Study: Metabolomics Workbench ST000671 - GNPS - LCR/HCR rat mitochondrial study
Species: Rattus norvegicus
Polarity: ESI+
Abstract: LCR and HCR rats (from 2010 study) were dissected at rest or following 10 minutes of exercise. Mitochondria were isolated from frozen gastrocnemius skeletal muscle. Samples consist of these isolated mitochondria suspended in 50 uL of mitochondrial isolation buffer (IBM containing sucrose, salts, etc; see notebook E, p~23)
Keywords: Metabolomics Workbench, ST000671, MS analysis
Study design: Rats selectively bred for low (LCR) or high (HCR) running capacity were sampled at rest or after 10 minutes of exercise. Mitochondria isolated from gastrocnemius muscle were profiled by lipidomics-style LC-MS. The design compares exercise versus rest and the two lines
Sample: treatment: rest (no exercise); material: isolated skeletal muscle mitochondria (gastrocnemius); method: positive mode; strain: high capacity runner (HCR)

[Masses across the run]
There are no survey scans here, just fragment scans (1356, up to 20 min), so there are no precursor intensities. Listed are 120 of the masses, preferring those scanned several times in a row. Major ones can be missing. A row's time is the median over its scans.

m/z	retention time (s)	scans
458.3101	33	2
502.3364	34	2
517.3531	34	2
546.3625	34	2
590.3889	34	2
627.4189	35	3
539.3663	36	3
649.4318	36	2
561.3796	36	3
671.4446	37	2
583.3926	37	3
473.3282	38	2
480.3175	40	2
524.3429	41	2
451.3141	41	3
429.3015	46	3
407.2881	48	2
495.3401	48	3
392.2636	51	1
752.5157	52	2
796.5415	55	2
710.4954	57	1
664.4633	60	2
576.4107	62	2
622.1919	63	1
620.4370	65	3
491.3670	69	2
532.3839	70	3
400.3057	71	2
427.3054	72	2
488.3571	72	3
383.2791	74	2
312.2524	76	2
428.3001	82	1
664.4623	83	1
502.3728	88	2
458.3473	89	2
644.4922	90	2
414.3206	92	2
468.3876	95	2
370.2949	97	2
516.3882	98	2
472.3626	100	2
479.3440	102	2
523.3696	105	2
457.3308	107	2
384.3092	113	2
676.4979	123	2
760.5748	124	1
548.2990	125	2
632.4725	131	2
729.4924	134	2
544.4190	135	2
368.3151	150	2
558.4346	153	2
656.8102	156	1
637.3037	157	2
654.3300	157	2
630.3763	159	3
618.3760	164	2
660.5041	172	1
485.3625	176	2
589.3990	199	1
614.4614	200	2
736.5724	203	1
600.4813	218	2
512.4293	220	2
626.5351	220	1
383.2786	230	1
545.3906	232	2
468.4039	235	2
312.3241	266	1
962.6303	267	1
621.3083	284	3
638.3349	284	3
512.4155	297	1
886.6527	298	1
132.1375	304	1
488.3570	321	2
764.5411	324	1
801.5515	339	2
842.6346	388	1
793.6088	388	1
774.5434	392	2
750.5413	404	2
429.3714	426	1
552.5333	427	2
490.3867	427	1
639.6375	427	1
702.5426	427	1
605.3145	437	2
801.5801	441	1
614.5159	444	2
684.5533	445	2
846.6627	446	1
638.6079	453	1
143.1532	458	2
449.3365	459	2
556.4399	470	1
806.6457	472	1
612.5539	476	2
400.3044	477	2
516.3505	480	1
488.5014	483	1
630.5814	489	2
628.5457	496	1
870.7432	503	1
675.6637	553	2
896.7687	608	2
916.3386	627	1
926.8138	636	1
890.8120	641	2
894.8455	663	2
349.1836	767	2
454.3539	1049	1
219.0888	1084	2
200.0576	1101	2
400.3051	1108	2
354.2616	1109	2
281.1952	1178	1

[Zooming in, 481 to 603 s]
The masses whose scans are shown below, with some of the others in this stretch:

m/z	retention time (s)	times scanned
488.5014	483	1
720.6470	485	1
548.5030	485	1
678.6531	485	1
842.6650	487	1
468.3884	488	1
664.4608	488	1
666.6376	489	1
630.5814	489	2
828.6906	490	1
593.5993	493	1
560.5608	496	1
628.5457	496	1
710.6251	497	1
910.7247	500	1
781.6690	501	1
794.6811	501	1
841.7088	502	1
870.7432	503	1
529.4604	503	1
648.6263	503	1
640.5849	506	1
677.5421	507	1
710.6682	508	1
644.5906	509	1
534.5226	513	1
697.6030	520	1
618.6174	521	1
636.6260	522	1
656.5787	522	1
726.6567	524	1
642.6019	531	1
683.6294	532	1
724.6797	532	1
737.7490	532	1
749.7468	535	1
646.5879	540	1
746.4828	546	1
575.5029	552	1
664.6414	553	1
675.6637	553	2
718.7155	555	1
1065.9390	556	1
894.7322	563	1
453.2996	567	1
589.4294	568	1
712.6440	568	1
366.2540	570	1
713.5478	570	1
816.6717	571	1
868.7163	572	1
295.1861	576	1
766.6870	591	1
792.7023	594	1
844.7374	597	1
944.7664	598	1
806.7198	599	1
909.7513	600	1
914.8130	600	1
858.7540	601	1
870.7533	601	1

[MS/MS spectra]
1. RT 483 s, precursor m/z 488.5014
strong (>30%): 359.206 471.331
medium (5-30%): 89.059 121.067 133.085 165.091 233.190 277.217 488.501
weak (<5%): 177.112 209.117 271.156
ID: Low-mass fragments fit 165.091 C10H13O2+, 89.059 C4H9O2+.

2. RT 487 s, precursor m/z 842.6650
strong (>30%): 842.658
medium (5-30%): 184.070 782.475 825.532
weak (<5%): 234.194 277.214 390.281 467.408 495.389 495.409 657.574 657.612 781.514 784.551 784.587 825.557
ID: Composition C48H93NO8P+; not identified further. A better scan would help confirm this.

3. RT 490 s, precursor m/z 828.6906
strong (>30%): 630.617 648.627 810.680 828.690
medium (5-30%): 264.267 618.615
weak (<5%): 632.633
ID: Likely formula C48H93NO9 ([M+H]+, ion C48H94NO9+). Likely class: Sphingolipids.
Assigned peaks:
264.267 C18H34N+
618.615 C41H80NO2+
630.617 C42H80NO2+
632.633 C42H82NO2+
648.627 C42H82NO3+
810.680 C48H92NO8+
828.690 C48H94NO9+ precursor

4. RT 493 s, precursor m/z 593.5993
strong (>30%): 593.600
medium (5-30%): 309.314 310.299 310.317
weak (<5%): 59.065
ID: Best ion formula, uncertain: C38H77N2O2+. A better scan would help confirm this.
Assigned peaks:
309.314 C21H41O+
593.600 C38H77N2O2+ precursor

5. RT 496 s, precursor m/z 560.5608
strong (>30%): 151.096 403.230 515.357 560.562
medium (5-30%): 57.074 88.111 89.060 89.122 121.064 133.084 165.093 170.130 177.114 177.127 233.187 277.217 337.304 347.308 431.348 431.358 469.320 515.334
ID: Low-mass fragments fit 89.060 C4H9O2+, 88.111 C5H14N+.

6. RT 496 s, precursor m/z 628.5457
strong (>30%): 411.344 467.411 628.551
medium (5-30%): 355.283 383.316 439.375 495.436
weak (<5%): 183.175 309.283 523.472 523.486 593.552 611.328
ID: Best ion formula, uncertain: C37H74NO6+.
Assigned peaks:
355.283 C21H39O4+
383.316 C23H43O4+
411.344 C25H47O4+
439.375 C27H51O4+
467.411 C29H55O4+
523.472 C33H63O4+
628.551 C37H74NO6+ precursor

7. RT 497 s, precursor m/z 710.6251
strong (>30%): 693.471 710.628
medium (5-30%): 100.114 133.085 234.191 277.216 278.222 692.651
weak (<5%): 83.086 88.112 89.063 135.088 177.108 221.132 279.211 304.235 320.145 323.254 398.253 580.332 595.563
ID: Low-mass fragments fit 88.112 C5H14N+, 83.086 C6H11+.

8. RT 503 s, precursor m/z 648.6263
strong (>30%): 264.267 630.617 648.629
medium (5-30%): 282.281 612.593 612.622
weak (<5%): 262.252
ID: Lipid: Cer 18:1;O2/24:1 (C42H81NO3, [M+H]+).
Assigned peaks:
262.252 C18H32N+
264.267 C18H34N+
630.617 C42H80NO2+
648.629 C42H82NO3+ precursor

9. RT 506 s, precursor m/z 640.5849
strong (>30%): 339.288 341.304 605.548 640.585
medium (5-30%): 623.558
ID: Fragments are those of a diacylglycerol. Mass fits DG 18:0_18:1, C39H74O5, as [M+NH4]+.
Assigned peaks:
339.288 C21H39O3+
341.304 C21H41O3+
605.548 C39H73O4+
623.558 C39H75O5+
640.585 C39H78NO5+ precursor

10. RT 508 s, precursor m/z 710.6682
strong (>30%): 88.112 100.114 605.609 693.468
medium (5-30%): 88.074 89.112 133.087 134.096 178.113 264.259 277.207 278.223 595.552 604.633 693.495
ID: Low-mass fragments fit 134.096 C9H12N+, 88.112 C5H14N+.

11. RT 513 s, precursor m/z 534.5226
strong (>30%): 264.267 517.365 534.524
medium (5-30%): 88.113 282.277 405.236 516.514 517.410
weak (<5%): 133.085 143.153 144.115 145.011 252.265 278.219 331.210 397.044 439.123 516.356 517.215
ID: Fragments are those of a ceramide. Mass fits Cer 18:1;O2/17:0, C35H69NO3, as [M+H-H2O]+. Double-bond positions are not determined.
Assigned peaks:
88.113 C5H14N+
264.267 C18H34N+
282.277 C18H36NO+
516.514 C35H66NO+
534.524 C35H68NO2+ precursor

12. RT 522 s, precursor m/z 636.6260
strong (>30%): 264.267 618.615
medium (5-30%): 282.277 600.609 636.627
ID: Level 3: Cer 18:1;O2/23:0 | C41H81NO3 | [M+H]+. Double-bond positions are not determined.
Assigned peaks:
264.267 C18H34N+
282.277 C18H36NO+
600.609 C41H78NO+
618.615 C41H80NO2+
636.627 C41H82NO3+ precursor

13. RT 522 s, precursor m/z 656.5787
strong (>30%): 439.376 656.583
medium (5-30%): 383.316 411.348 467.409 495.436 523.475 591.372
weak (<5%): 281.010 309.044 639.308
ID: Level 3: TG 36:0 | C39H74O6 | [M+NH4]+. Only the total of carbons and double bonds is known.
Assigned peaks:
383.316 C23H43O4+
411.348 C25H47O4+
439.376 C27H51O4+
467.409 C29H55O4+
523.475 C36H61NO+•
656.583 C39H78NO6+ precursor

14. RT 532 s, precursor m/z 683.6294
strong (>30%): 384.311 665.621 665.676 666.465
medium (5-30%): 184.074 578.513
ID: Composition C41H83N2O5+; not identified further. This ion alone may not settle the call.

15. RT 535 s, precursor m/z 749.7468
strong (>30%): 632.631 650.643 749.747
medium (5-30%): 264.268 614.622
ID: Lipid Cer 48:2;O2 (C48H93NO3, [M+NH4]+); chains and positions are not fixed.
Assigned peaks:
264.268 C18H34N+
632.631 C42H82NO2+
650.643 C42H84NO3+
749.747 C48H97N2O3+ precursor

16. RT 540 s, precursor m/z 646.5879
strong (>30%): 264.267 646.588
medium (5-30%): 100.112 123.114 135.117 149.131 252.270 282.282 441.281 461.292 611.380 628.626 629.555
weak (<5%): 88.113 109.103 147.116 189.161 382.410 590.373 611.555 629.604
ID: Low-mass fragments fit 135.117 C10H15+, 100.112 C6H14N+.

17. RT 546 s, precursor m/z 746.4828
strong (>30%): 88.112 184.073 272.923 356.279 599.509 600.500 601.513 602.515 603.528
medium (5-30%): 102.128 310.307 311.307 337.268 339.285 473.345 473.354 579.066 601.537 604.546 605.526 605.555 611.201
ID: Low-mass fragments fit 102.128 C6H16N+, 88.112 C5H14N+.

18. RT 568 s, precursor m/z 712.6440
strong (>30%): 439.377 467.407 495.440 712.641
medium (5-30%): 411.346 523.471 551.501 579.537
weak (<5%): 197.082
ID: Lipid: TG 40:0 (C43H82O6, [M+NH4]+).
Assigned peaks:
411.346 C25H47O4+
439.377 C27H51O4+
467.407 C29H55O4+
495.440 C31H59O4+
523.471 C33H63O4+
551.501 C35H67O4+
579.537 C40H69NO+•
712.641 C43H86NO6+ precursor

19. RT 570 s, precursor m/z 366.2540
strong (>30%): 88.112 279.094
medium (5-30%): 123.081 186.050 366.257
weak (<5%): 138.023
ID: Low-mass fragments fit 123.081 C8H11O+, 88.112 C5H14N+.

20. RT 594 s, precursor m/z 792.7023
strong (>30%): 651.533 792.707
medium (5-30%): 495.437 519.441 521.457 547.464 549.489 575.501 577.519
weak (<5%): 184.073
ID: [M+NH4]+ of TG 46:2, C49H90O6 (rule-based lipid annotation).
Assigned peaks:
495.437 C31H59O4+
519.441 C33H59O4+
521.457 C33H61O4+
549.489 C35H65O4+
575.501 C37H67O4+
577.519 C37H69O4+
792.707 C49H94NO6+ precursor

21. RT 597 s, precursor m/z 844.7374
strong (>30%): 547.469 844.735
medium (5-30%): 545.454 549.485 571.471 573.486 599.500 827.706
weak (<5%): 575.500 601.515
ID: triacylglycerol; TG 50:4; C53H94O6; [M+NH4]+.
Assigned peaks:
545.454 C35H61O4+
547.469 C35H63O4+
549.485 C35H65O4+
571.471 C37H63O4+
573.486 C37H65O4+
575.500 C37H67O4+
599.500 C39H67O4+
601.515 C39H69O4+
827.706 C53H95O6+
844.735 C53H98NO6+ precursor

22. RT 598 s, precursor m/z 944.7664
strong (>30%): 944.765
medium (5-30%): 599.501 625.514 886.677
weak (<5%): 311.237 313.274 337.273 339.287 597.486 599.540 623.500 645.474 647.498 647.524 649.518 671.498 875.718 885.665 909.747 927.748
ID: [M+NH4]+ of TG 58:10, C61H98O6 (rule-based lipid annotation). Sum composition; the individual chains are not resolved.
Assigned peaks:
311.237 C22H31O+
313.274 C19H37O3+
337.273 C21H37O3+
339.287 C21H39O3+
597.486 C39H65O4+
599.501 C39H67O4+
599.540 C40H71O3+
623.500 C41H67O4+
625.514 C41H69O4+
645.474 C42H63NO4+•
647.498 C43H67O4+
647.524 C40H71O6+
649.518 C43H69O4+
671.498 C45H67O4+
944.765 C61H102NO6+ precursor

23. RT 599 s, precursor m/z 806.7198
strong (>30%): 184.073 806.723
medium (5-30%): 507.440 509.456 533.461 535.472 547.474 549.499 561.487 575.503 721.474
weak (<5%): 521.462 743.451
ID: [M+NH4]+ of TG 47:2, C50H92O6 (rule-based lipid annotation). Only the total of carbons and double bonds is known.
Assigned peaks:
507.440 C32H59O4+
509.456 C32H61O4+
535.472 C34H63O4+
561.487 C36H65O4+
575.503 C37H67O4+
806.723 C50H96NO6+ precursor

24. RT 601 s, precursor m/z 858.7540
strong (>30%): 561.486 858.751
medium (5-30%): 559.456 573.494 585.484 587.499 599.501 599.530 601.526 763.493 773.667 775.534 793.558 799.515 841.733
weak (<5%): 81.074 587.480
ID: [M+NH4]+ of TG 51:4, C54H96O6 (rule-based lipid annotation).
Assigned peaks:
561.486 C36H65O4+
585.484 C38H65O4+
599.501 C39H67O4+
858.751 C54H100NO6+ precursor

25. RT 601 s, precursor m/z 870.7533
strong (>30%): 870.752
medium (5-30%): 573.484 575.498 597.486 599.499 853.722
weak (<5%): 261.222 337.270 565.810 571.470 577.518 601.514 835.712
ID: Lipid: TG 52:5 (C55H96O6, [M+NH4]+). Sum composition; the individual chains are not resolved.
Assigned peaks:
261.222 C18H29O+
571.470 C37H63O4+
573.484 C37H65O4+
577.518 C37H69O4+
597.486 C39H65O4+
599.499 C39H67O4+
835.712 C55H95O5+
853.722 C55H97O6+
870.752 C55H100NO6+ precursor

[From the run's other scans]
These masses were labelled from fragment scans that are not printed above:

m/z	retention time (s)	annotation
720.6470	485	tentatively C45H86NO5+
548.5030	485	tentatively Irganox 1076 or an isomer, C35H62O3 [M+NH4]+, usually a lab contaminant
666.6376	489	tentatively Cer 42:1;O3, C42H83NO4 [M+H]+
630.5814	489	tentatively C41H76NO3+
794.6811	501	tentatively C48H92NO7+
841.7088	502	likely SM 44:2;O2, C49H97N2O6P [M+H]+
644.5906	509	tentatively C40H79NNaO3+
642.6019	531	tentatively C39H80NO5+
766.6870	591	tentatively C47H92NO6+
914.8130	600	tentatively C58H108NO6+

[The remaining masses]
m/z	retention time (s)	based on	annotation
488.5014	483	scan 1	unknown
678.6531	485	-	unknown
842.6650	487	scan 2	probably C48H93NO8P+
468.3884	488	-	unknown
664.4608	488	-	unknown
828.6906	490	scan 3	probably C48H93NO9 [M+H]+
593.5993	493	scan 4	tentatively C38H77N2O2+
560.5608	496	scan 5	unknown
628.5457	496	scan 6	tentatively C37H74NO6+
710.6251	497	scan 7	unknown
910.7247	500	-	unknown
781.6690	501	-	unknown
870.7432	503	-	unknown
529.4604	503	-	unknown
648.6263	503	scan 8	Cer 18:1;O2/24:1, C42H81NO3 [M+H]+
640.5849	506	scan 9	DG 18:0_18:1, C39H74O5 [M+NH4]+
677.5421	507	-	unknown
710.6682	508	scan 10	unknown
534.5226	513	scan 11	Cer 18:1;O2/17:0, C35H69NO3 [M+H-H2O]+
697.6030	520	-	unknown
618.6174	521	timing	probably [M+H-H2O]+ of the molecule that gives 636.6260 (Cer 18:1;O2/23:0)
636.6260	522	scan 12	Cer 18:1;O2/23:0, C41H81NO3 [M+H]+
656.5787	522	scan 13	TG 36:0, C39H74O6 [M+NH4]+
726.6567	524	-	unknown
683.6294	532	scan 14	probably C41H83N2O5+
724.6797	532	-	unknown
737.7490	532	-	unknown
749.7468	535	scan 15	Cer 48:2;O2, C48H93NO3 [M+NH4]+
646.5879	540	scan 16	unknown
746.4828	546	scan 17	unknown
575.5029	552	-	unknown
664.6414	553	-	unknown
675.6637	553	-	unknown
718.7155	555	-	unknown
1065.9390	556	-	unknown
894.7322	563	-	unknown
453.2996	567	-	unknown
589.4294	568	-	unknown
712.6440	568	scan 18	TG 40:0, C43H82O6 [M+NH4]+
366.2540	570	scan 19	unknown
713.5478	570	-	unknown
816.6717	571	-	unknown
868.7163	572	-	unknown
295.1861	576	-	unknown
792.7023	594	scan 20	TG 46:2, C49H90O6 [M+NH4]+
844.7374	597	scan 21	TG 50:4, C53H94O6 [M+NH4]+
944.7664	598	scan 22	TG 58:10, C61H98O6 [M+NH4]+
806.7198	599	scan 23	TG 47:2, C50H92O6 [M+NH4]+
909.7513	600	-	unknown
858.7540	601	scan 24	TG 51:4, C54H96O6 [M+NH4]+
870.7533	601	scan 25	TG 52:5, C55H96O6 [M+NH4]+

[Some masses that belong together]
- At 522 s, 2 masses probably come from one molecule, Cer 18:1;O2/23:0 (C41H81NO3): 636.6260 [M+H]+ and 618.6174 [M+H-H2O]+.